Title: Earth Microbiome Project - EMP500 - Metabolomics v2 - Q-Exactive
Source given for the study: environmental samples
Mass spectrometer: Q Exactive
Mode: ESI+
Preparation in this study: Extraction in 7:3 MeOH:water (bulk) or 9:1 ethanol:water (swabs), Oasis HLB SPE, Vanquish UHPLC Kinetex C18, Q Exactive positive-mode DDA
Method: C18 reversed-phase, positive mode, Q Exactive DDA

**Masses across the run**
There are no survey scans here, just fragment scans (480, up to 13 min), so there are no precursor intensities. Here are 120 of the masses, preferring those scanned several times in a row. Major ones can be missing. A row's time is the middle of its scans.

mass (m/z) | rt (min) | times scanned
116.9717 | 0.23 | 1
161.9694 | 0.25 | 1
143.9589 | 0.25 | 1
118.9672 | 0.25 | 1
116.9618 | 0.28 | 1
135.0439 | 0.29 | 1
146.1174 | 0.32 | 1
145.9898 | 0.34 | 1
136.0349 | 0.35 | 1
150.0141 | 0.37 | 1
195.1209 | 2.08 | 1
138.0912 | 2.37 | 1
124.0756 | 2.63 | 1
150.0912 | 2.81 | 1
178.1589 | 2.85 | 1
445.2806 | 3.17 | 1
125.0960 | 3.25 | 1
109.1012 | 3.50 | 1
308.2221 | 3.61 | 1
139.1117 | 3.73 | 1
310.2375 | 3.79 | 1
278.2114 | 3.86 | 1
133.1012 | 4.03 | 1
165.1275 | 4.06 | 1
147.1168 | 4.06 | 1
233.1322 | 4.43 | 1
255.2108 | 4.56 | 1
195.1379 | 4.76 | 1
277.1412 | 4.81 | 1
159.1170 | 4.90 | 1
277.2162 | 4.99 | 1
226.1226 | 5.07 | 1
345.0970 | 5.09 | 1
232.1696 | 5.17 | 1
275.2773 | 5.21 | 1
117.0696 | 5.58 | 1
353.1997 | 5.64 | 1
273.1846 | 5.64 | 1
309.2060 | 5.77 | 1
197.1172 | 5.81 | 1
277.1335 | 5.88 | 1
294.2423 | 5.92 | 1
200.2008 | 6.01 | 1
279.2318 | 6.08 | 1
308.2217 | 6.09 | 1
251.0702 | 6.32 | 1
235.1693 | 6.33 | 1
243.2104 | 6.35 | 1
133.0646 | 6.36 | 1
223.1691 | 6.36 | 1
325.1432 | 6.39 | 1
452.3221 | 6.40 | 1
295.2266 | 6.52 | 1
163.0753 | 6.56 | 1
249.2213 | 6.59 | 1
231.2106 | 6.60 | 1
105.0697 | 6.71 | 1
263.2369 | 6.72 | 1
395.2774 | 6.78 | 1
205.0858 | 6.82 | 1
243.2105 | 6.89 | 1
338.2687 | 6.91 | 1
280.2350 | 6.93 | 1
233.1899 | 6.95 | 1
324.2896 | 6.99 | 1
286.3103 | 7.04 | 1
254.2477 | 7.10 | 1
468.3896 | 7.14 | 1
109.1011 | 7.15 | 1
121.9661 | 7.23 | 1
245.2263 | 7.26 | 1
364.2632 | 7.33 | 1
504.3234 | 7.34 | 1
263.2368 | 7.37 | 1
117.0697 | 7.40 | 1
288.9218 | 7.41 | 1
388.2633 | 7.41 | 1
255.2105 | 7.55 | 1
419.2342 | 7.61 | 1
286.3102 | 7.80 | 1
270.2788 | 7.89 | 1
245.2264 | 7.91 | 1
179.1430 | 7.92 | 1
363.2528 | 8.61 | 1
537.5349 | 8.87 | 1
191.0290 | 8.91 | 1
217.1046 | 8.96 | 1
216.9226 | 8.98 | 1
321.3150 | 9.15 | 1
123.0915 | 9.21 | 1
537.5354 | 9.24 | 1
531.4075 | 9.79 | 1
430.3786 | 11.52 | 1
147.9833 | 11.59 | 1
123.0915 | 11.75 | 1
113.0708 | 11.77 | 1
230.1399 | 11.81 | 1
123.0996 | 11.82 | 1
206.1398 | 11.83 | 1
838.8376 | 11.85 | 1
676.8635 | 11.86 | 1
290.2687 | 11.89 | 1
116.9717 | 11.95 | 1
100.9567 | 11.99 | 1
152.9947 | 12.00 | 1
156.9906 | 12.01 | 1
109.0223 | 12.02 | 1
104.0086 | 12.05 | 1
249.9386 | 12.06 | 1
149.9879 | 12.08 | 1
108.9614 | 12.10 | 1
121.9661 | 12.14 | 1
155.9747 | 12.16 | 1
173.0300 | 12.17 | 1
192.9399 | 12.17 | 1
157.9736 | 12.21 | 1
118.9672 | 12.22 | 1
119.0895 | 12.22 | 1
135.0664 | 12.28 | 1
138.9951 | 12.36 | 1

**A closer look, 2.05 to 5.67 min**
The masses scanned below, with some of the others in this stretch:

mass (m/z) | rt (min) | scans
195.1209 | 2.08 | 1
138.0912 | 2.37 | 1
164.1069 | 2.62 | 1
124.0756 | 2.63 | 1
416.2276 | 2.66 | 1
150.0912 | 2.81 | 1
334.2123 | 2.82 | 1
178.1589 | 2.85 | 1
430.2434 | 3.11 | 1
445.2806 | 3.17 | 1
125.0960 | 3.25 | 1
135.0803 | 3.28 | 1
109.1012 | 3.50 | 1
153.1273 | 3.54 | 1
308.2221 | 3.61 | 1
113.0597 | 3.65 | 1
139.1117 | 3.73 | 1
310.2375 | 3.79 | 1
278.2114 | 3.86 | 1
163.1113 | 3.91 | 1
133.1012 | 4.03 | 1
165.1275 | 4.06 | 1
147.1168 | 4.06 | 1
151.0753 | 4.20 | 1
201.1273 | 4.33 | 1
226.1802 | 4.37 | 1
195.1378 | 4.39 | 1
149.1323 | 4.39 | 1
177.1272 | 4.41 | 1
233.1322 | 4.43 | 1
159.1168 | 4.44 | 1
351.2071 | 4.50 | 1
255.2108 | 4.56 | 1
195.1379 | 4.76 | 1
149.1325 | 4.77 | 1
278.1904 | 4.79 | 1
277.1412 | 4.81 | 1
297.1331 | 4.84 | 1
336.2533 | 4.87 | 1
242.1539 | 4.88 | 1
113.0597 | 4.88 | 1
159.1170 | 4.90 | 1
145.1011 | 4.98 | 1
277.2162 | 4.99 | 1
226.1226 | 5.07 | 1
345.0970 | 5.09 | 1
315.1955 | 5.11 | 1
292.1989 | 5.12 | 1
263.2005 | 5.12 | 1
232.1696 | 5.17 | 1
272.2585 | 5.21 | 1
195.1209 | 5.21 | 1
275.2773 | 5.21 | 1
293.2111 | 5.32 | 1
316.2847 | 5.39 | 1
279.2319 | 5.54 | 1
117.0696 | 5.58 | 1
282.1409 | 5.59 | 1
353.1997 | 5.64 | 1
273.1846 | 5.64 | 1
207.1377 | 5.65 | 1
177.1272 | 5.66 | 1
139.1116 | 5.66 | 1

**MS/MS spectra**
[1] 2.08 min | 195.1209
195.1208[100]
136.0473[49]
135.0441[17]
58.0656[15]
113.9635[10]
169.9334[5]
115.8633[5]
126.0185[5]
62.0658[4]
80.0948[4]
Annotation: Mass differences fit C3H9N to 136.0473. By mass alone: 58.0656 C3H8N+.

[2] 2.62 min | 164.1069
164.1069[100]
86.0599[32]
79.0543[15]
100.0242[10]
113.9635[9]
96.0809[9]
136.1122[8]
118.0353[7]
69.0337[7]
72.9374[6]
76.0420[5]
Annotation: The ion is C10H14NO+.
Peak assignments:
69.0337 C4H5O+ (C6H9N lost)
79.0543 C6H7+ (C4H7NO lost)
86.0599 C4H8NO+ (C6H6 lost)
96.0809 C6H10N+ (C4H4O lost)
136.1122 C9H14N+ (CO lost)
164.1069 C10H14NO+ precursor

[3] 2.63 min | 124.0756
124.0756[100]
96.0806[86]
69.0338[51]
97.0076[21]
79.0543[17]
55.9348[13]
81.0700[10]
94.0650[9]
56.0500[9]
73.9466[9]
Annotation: The ion is C7H10NO+.
Peak assignments:
56.0500 C3H6N+ (C4H4O lost)
69.0338 C4H5O+ (C3H5N lost)
79.0543 C6H7+ (CH3NO lost)
81.0700 C6H9+ (HNCO lost)
94.0650 C6H8N+ (CH2O lost)
96.0806 C6H10N+ (CO lost)
124.0756 C7H10NO+ precursor

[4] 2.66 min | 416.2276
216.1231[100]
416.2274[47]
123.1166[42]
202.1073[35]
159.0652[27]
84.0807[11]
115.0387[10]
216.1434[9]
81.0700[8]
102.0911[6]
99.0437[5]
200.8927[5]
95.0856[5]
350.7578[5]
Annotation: The ion is C20H34NO8+.
Peak assignments:
81.0700 C6H9+
84.0807 C5H10N+
95.0856 C7H11+
99.0437 C5H7O2+
102.0911 C5H12NO+
115.0387 C5H7O3+
123.1166 C9H15+
159.0652 C7H11O4+
202.1073 C9H16NO4+
216.1231 C10H18NO4+
416.2274 C20H34NO8+ precursor

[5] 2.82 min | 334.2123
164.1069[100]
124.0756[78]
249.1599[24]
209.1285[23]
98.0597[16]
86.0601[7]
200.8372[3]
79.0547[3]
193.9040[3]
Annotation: Ion C18H28N3O3+, likely [M+H]+ of C18H27N3O3; structure open.
Possible structures for C18H27N3O3 [M+H]+ (probability):
O=C1CCCN1C=CCC(CCN1CCCC1=O)N1CCCC1=O (in silico): 0.07
O=C1CCCN1C1CC(N2CCCC2=O)CC(N2CCCC2=O)C1 (in silico): 0.03
none of these: 0.90
Peak assignments:
86.0601 C4H8NO+
98.0597 C5H8NO+
124.0756 C7H10NO+
164.1069 C10H14NO+
209.1285 C11H17N2O2+
249.1599 C14H21N2O2+ (C4H7NO lost)

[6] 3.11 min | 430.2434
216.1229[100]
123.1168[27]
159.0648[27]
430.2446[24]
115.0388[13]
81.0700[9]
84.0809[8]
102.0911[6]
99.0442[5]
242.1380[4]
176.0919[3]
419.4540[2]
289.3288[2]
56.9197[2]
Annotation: The ion is C21H36NO8+. Likely class: Carboxylic acids and derivatives.
Peak assignments:
81.0700 C6H9+
84.0809 C5H10N+
99.0442 C5H7O2+
102.0911 C5H12NO+
115.0388 C5H7O3+
123.1168 C9H15+
159.0648 C7H11O4+
216.1229 C10H18NO4+
430.2446 C21H36NO8+ precursor

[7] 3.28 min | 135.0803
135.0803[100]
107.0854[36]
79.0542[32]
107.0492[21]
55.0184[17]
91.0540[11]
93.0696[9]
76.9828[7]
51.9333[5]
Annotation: The ion is C9H11O+.
Peak assignments:
55.0184 C3H3O+ (C6H8 lost)
79.0542 C6H7+ (C3H4O lost)
91.0540 C7H7+ (C2H4O lost)
93.0696 C7H9+ (C2H2O lost)
107.0492 C7H7O+ (C2H4 lost)
107.0854 C8H11+ (CO lost)
135.0803 C9H11O+ precursor

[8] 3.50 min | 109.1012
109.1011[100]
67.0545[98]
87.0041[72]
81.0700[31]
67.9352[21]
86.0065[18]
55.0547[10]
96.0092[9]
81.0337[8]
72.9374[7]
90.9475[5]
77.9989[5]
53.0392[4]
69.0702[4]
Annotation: The ion is C8H13+.
Peak assignments:
53.0392 C4H5+ (C4H8 lost)
55.0547 C4H7+ (C4H6 lost)
67.0545 C5H7+ (C3H6 lost)
81.0700 C6H9+ (C2H4 lost)
109.1011 C8H13+ precursor

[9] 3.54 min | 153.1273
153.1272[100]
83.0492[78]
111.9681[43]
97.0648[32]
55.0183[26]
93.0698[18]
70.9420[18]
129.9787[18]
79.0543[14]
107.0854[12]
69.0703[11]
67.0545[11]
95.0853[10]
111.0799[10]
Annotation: Ion C10H17O+, likely [M+H]+ of C10H16O; structure open.
Possible structures for C10H16O [M+H]+ (probability):
2,4-Decadienal, CCCCCC=CC=CC=O: 0.37
dec-1-en-4-yn-3-ol, C=CC(O)C#CCCCCC: 0.07
none of these: 0.56
Peak assignments:
55.0183 C3H3O+ (C7H14 lost)
67.0545 C5H7+ (C5H10O lost)
69.0703 C5H9+ (C5H8O lost)
79.0543 C6H7+ (C4H10O lost)
83.0492 C5H7O+ (C5H10 lost)
93.0698 C7H9+ (C3H8O lost)
95.0853 C7H11+ (C3H6O lost)
97.0648 C6H9O+ (C4H8 lost)
107.0854 C8H11+ (C2H6O lost)
111.0799 C7H11O+ (C3H6 lost)
153.1272 C10H17O+ precursor

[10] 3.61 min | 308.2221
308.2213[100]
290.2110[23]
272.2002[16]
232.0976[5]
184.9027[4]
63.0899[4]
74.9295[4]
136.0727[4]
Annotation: The ion is C18H30NO3+.
Possible structures for C18H29NO3 [M+H]+ (probability):
1-hydroxy-12-(5-hydroxy-6-methylpyridin-2-yl)dodecan-6-one, Cc1nc(CCCCCCC(=O)CCCCCO)ccc1O: 0.11
none of these: 0.89
Peak assignments:
272.2002 C18H26NO+ (2 H2O lost)
290.2110 C18H28NO2+ (H2O lost)
308.2213 C18H30NO3+ precursor

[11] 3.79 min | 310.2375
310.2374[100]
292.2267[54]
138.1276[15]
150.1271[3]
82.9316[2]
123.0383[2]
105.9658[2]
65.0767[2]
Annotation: The ion is C18H32NO3+.
Peak assignments:
138.1276 C9H16N+
150.1271 C10H16N+
292.2267 C18H30NO2+ (H2O lost)
310.2374 C18H32NO3+ precursor

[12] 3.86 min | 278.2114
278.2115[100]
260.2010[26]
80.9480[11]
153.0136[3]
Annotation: Ion C17H28NO2+, likely [M+H]+ of C17H27NO2; structure open.
Possible structures for C17H27NO2 [M+H]+ (probability):
CC1CC(O)C23CC4CN(C)CCC4C2C(=O)CC3C1: 0.08
CC1CC2CC(=O)C3CCCN4CCCCC23C4(O)C1: 0.03
none of these: 0.89
Peak assignments:
260.2010 C17H26NO+ (H2O lost)
278.2115 C17H28NO2+ precursor

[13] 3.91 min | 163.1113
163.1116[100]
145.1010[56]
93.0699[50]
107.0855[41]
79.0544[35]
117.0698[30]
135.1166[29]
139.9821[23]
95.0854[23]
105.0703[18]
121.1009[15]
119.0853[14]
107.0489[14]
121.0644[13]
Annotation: The ion is C11H15O+.
Peak assignments:
79.0544 C6H7+ (C5H8O lost)
93.0699 C7H9+ (C4H6O lost)
95.0854 C7H11+ (C4H4O lost)
105.0703 C8H9+ (C3H6O lost)
107.0489 C7H7O+ (C4H8 lost)
107.0855 C8H11+ (C3H4O lost)
117.0698 C9H9+ (C2H6O lost)
119.0853 C9H11+ (C2H4O lost)
121.0644 C8H9O+ (C3H6 lost)
121.1009 C9H13+ (C2H2O lost)
135.1166 C10H15+ (CO lost)
145.1010 C11H13+ (H2O lost)
163.1116 C11H15O+ precursor

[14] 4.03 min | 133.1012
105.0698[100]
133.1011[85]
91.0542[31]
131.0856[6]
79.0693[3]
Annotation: The ion is C10H13+.
Peak assignments:
91.0542 C7H7+ (C3H6 lost)
105.0698 C8H9+ (C2H4 lost)
133.1011 C10H13+ precursor

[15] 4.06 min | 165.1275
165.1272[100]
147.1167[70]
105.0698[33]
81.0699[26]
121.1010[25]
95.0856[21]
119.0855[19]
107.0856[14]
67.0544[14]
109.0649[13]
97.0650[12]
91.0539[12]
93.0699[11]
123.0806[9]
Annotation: The ion is C11H17O+. Likely class: Organooxygen compounds.
Peak assignments:
67.0544 C5H7+ (C6H10O lost)
81.0699 C6H9+ (C5H8O lost)
91.0539 C7H7+ (C4H10O lost)
93.0699 C7H9+ (C4H8O lost)
95.0856 C7H11+ (C4H6O lost)
97.0650 C6H9O+ (C5H8 lost)
105.0698 C8H9+ (C3H8O lost)
107.0856 C8H11+ (C3H6O lost)
109.0649 C7H9O+ (C4H8 lost)
119.0855 C9H11+ (C2H6O lost)
121.1010 C9H13+ (C2H4O lost)
123.0806 C8H11O+ (C3H6 lost)
147.1167 C11H15+ (H2O lost)
165.1272 C11H17O+ precursor

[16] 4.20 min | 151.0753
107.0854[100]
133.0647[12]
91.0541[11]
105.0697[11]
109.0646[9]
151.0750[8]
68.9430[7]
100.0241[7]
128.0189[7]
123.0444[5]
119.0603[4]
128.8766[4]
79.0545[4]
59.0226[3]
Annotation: Ion C9H11O2+, likely [M+H]+ of C9H10O2; structure open.
Possible structures for C9H10O2 [M+H]+ (probability):
3,4-Dimethylbenzoic acid, Cc1ccc(C(=O)O)cc1C: 0.23
Hydrocinnamic acid, O=C(O)CCc1ccccc1: 0.09
3,5-dimethylbenzoic acid, Cc1cc(C)cc(C(=O)O)c1: 0.08
2,3-dimethylbenzoic acid, Cc1cccc(C(=O)O)c1C: 0.07
2,4-dimethylbenzoic acid, Cc1ccc(C(=O)O)c(C)c1: 0.05
none of these: 0.48
Peak assignments:
91.0541 C7H7+ (C2H4O2 lost)
105.0697 C8H9+ (CH2O2 lost)
107.0854 C8H11+ (CO2 lost)
109.0646 C7H9O+ (C2H2O lost)
123.0444 C7H7O2+ (C2H4 lost)
133.0647 C9H9O+ (H2O lost)
151.0750 C9H11O2+ precursor

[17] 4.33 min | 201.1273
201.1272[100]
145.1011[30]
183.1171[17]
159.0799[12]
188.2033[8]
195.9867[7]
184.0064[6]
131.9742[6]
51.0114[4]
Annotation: The ion is C14H17O+.
Possible structures (probability):
3-(3,6-dimethyl-2,3-dihydro-1H-inden-5-yl)prop-2-enal, Cc1cc2c(cc1C=CC=O)C(C)CC2 as [M+H]+: 0.25
Pterosin B, Cc1cc2c(c(C)c1CCO)C(=O)C(C)C2 as [M+H-H2O]+: 0.20
2,4-dimethyl-3,5,6,7-tetrahydro-2H-s-indacen-1-one, Cc1c2c(cc3c1CC(C)C3=O)CCC2 as [M+H]+: 0.08
none of these: 0.47
Peak assignments:
145.1011 C11H13+ (C3H4O lost)
159.0799 C11H11O+ (C3H6 lost)
183.1171 C14H15+ (H2O lost)
201.1272 C14H17O+ precursor

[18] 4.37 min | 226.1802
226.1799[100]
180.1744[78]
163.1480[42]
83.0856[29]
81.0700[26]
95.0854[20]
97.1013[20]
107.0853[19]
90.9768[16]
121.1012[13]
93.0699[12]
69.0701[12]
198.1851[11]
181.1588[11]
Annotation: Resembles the [M+H-H2O]+ spectrum of FA 13:1;O2 (m/z 227.1642); the precursor differs by +HN -O. That gives C13H24NO2+. Probably O replaced by NH (such as acid to amide); the site is not known. The scaffold is a hypothesis.
Peak assignments:
69.0701 C5H9+
81.0700 C6H9+
83.0856 C6H11+
93.0699 C7H9+
95.0854 C7H11+
97.1013 C7H13+
107.0853 C8H11+
121.1012 C9H13+
163.1480 C12H19+ (CH5NO2 lost)
180.1744 C12H22N+ (CH2O2 lost)
181.1588 C12H21O+ (CH3NO lost)
226.1799 C13H24NO2+ precursor

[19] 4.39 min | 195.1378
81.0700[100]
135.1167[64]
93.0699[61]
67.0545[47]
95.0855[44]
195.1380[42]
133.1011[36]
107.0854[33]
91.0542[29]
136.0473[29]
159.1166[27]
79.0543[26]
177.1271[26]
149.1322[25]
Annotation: The ion is C12H19O2+.
Peak assignments:
67.0545 C5H7+
79.0543 C6H7+
81.0700 C6H9+
91.0542 C7H7+
93.0699 C7H9+
95.0855 C7H11+
107.0854 C8H11+ (C4H8O2 lost)
133.1011 C10H13+ (C2H6O2 lost)
135.1167 C10H15+ (C2H4O2 lost)
149.1322 C11H17+ (CH2O2 lost)
159.1166 C12H15+ (2 H2O lost)
177.1271 C12H17O+ (H2O lost)
195.1380 C12H19O2+ precursor

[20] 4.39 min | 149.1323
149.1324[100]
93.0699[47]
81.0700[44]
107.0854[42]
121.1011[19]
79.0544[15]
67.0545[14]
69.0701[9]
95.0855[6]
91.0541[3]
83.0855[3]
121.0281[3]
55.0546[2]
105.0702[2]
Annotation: The ion is C11H17+.
Peak assignments:
55.0546 C4H7+ (C7H10 lost)
67.0545 C5H7+ (C6H10 lost)
69.0701 C5H9+ (C6H8 lost)
79.0544 C6H7+ (C5H10 lost)
81.0700 C6H9+ (C5H8 lost)
83.0855 C6H11+ (C5H6 lost)
91.0541 C7H7+ (C4H10 lost)
93.0699 C7H9+ (C4H8 lost)
95.0855 C7H11+ (C4H6 lost)
107.0854 C8H11+ (C3H6 lost)
121.1011 C9H13+ (C2H4 lost)
149.1324 C11H17+ precursor

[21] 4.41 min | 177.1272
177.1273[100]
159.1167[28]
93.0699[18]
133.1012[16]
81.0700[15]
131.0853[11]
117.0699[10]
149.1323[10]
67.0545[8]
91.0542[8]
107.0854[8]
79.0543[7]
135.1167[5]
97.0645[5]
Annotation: The ion is C12H17O+.
Peak assignments:
67.0545 C5H7+
79.0543 C6H7+ (C6H10O lost)
81.0700 C6H9+ (C6H8O lost)
91.0542 C7H7+ (C5H10O lost)
93.0699 C7H9+ (C5H8O lost)
97.0645 C6H9O+ (C6H8 lost)
107.0854 C8H11+ (C4H6O lost)
117.0699 C9H9+ (C3H8O lost)
131.0853 C10H11+ (C2H6O lost)
133.1012 C10H13+ (C2H4O lost)
135.1167 C10H15+ (C2H2O lost)
149.1323 C11H17+ (CO lost)
159.1167 C12H15+ (H2O lost)
177.1273 C12H17O+ precursor

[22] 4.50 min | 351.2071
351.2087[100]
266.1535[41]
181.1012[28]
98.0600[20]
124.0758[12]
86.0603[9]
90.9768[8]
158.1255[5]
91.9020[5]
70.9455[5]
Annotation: Tentative formulas, best first: C22H27N2O2+ 0.69. Top candidate: [M+H]+ of C22H26N2O2. If C22H27N2O2+: assigned ions: 266.1535 C18H20NO+, 181.1012 C14H13+, 124.0758 C7H10NO+, 98.0600 C5H8NO+, 86.0603 C4H8NO+.

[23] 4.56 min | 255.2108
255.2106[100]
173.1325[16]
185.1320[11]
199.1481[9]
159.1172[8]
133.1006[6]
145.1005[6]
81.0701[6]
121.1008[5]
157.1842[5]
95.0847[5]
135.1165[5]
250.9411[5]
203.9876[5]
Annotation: Best ion formula, uncertain: C19H27+.
Peak assignments:
81.0701 C6H9+
95.0847 C7H11+
121.1008 C9H13+
133.1006 C10H13+
135.1165 C10H15+
145.1005 C11H13+
159.1172 C12H15+ (C7H12 lost)
173.1325 C13H17+ (C6H10 lost)
185.1320 C14H17+ (C5H10 lost)
199.1481 C15H19+ (C4H8 lost)
255.2106 C19H27+ precursor

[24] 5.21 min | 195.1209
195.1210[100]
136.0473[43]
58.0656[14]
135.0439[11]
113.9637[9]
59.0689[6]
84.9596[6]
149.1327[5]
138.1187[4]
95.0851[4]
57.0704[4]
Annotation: Mass differences fit C3H9N to 136.0473. By mass alone: 149.1327 C11H17+, 95.0851 C7H11+, 58.0656 C3H8N+.

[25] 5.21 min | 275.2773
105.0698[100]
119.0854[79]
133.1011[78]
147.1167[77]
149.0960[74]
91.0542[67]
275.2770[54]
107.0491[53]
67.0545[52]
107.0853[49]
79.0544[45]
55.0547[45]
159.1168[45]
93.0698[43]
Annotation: By mass alone: 67.0545 C5H7+.

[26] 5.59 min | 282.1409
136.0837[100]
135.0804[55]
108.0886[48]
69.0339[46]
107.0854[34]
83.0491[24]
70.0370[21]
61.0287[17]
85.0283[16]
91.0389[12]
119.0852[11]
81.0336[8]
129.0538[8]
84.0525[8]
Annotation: Best ion formula, uncertain: C15H21O5+. The selected precursor is its M+1 isotope peak.

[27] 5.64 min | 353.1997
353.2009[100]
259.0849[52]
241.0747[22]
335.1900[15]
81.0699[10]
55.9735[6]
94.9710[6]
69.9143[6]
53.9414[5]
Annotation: Mass differences fit H2O to 335.1900. By mass alone: 81.0699 C6H9+.

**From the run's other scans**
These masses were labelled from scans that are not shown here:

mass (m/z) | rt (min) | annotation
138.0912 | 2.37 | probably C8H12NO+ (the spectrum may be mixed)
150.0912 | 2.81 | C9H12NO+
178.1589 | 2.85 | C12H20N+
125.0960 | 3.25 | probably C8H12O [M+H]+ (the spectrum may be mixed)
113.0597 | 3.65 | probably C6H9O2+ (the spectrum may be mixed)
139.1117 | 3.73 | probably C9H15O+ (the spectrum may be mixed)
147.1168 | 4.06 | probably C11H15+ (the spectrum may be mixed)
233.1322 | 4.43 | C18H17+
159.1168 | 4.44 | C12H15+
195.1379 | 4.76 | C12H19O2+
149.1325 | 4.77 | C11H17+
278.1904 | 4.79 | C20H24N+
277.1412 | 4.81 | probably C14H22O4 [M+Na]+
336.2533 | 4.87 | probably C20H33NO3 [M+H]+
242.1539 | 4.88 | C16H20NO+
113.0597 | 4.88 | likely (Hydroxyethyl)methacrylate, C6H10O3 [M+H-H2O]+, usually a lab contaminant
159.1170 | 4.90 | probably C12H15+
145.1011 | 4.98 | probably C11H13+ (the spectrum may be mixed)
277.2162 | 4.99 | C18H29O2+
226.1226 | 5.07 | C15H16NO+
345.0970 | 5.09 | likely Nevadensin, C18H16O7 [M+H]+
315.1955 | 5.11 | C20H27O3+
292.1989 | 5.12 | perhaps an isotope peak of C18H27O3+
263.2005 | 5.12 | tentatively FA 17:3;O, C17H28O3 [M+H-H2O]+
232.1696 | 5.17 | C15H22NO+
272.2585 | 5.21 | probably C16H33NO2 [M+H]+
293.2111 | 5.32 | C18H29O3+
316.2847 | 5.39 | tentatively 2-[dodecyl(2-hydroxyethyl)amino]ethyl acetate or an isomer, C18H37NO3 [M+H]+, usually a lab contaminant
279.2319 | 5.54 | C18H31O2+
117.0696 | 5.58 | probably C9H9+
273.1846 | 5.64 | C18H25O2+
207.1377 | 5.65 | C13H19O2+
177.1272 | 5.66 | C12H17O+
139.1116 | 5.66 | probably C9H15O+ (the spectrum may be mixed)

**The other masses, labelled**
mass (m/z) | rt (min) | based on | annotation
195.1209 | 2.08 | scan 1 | unlabelled
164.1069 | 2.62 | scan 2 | C10H14NO+
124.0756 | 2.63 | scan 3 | C7H10NO+
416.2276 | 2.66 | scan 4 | C20H34NO8+
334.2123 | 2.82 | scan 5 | probably C18H27N3O3 [M+H]+
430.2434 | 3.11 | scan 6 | C21H36NO8+
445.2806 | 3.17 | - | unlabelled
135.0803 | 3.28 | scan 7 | C9H11O+
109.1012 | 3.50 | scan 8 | C8H13+
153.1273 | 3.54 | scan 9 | probably C10H16O [M+H]+
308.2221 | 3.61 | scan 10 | C18H30NO3+
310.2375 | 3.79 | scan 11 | C18H32NO3+
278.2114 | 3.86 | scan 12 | probably C17H27NO2 [M+H]+
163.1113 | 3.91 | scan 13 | C11H15O+
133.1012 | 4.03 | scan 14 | C10H13+
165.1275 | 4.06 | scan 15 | C11H17O+
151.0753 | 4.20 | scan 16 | probably C9H10O2 [M+H]+
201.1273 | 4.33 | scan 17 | C14H17O+
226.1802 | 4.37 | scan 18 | C13H24NO2+
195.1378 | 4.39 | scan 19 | C12H19O2+
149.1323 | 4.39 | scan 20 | C11H17+
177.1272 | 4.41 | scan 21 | C12H17O+
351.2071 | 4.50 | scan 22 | unlabelled
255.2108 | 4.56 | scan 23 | tentatively C19H27+
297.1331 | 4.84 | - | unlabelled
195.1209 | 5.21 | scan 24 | unlabelled
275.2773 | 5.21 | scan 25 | unlabelled
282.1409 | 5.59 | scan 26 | perhaps an isotope peak of C15H21O5+
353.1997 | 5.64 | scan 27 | unlabelled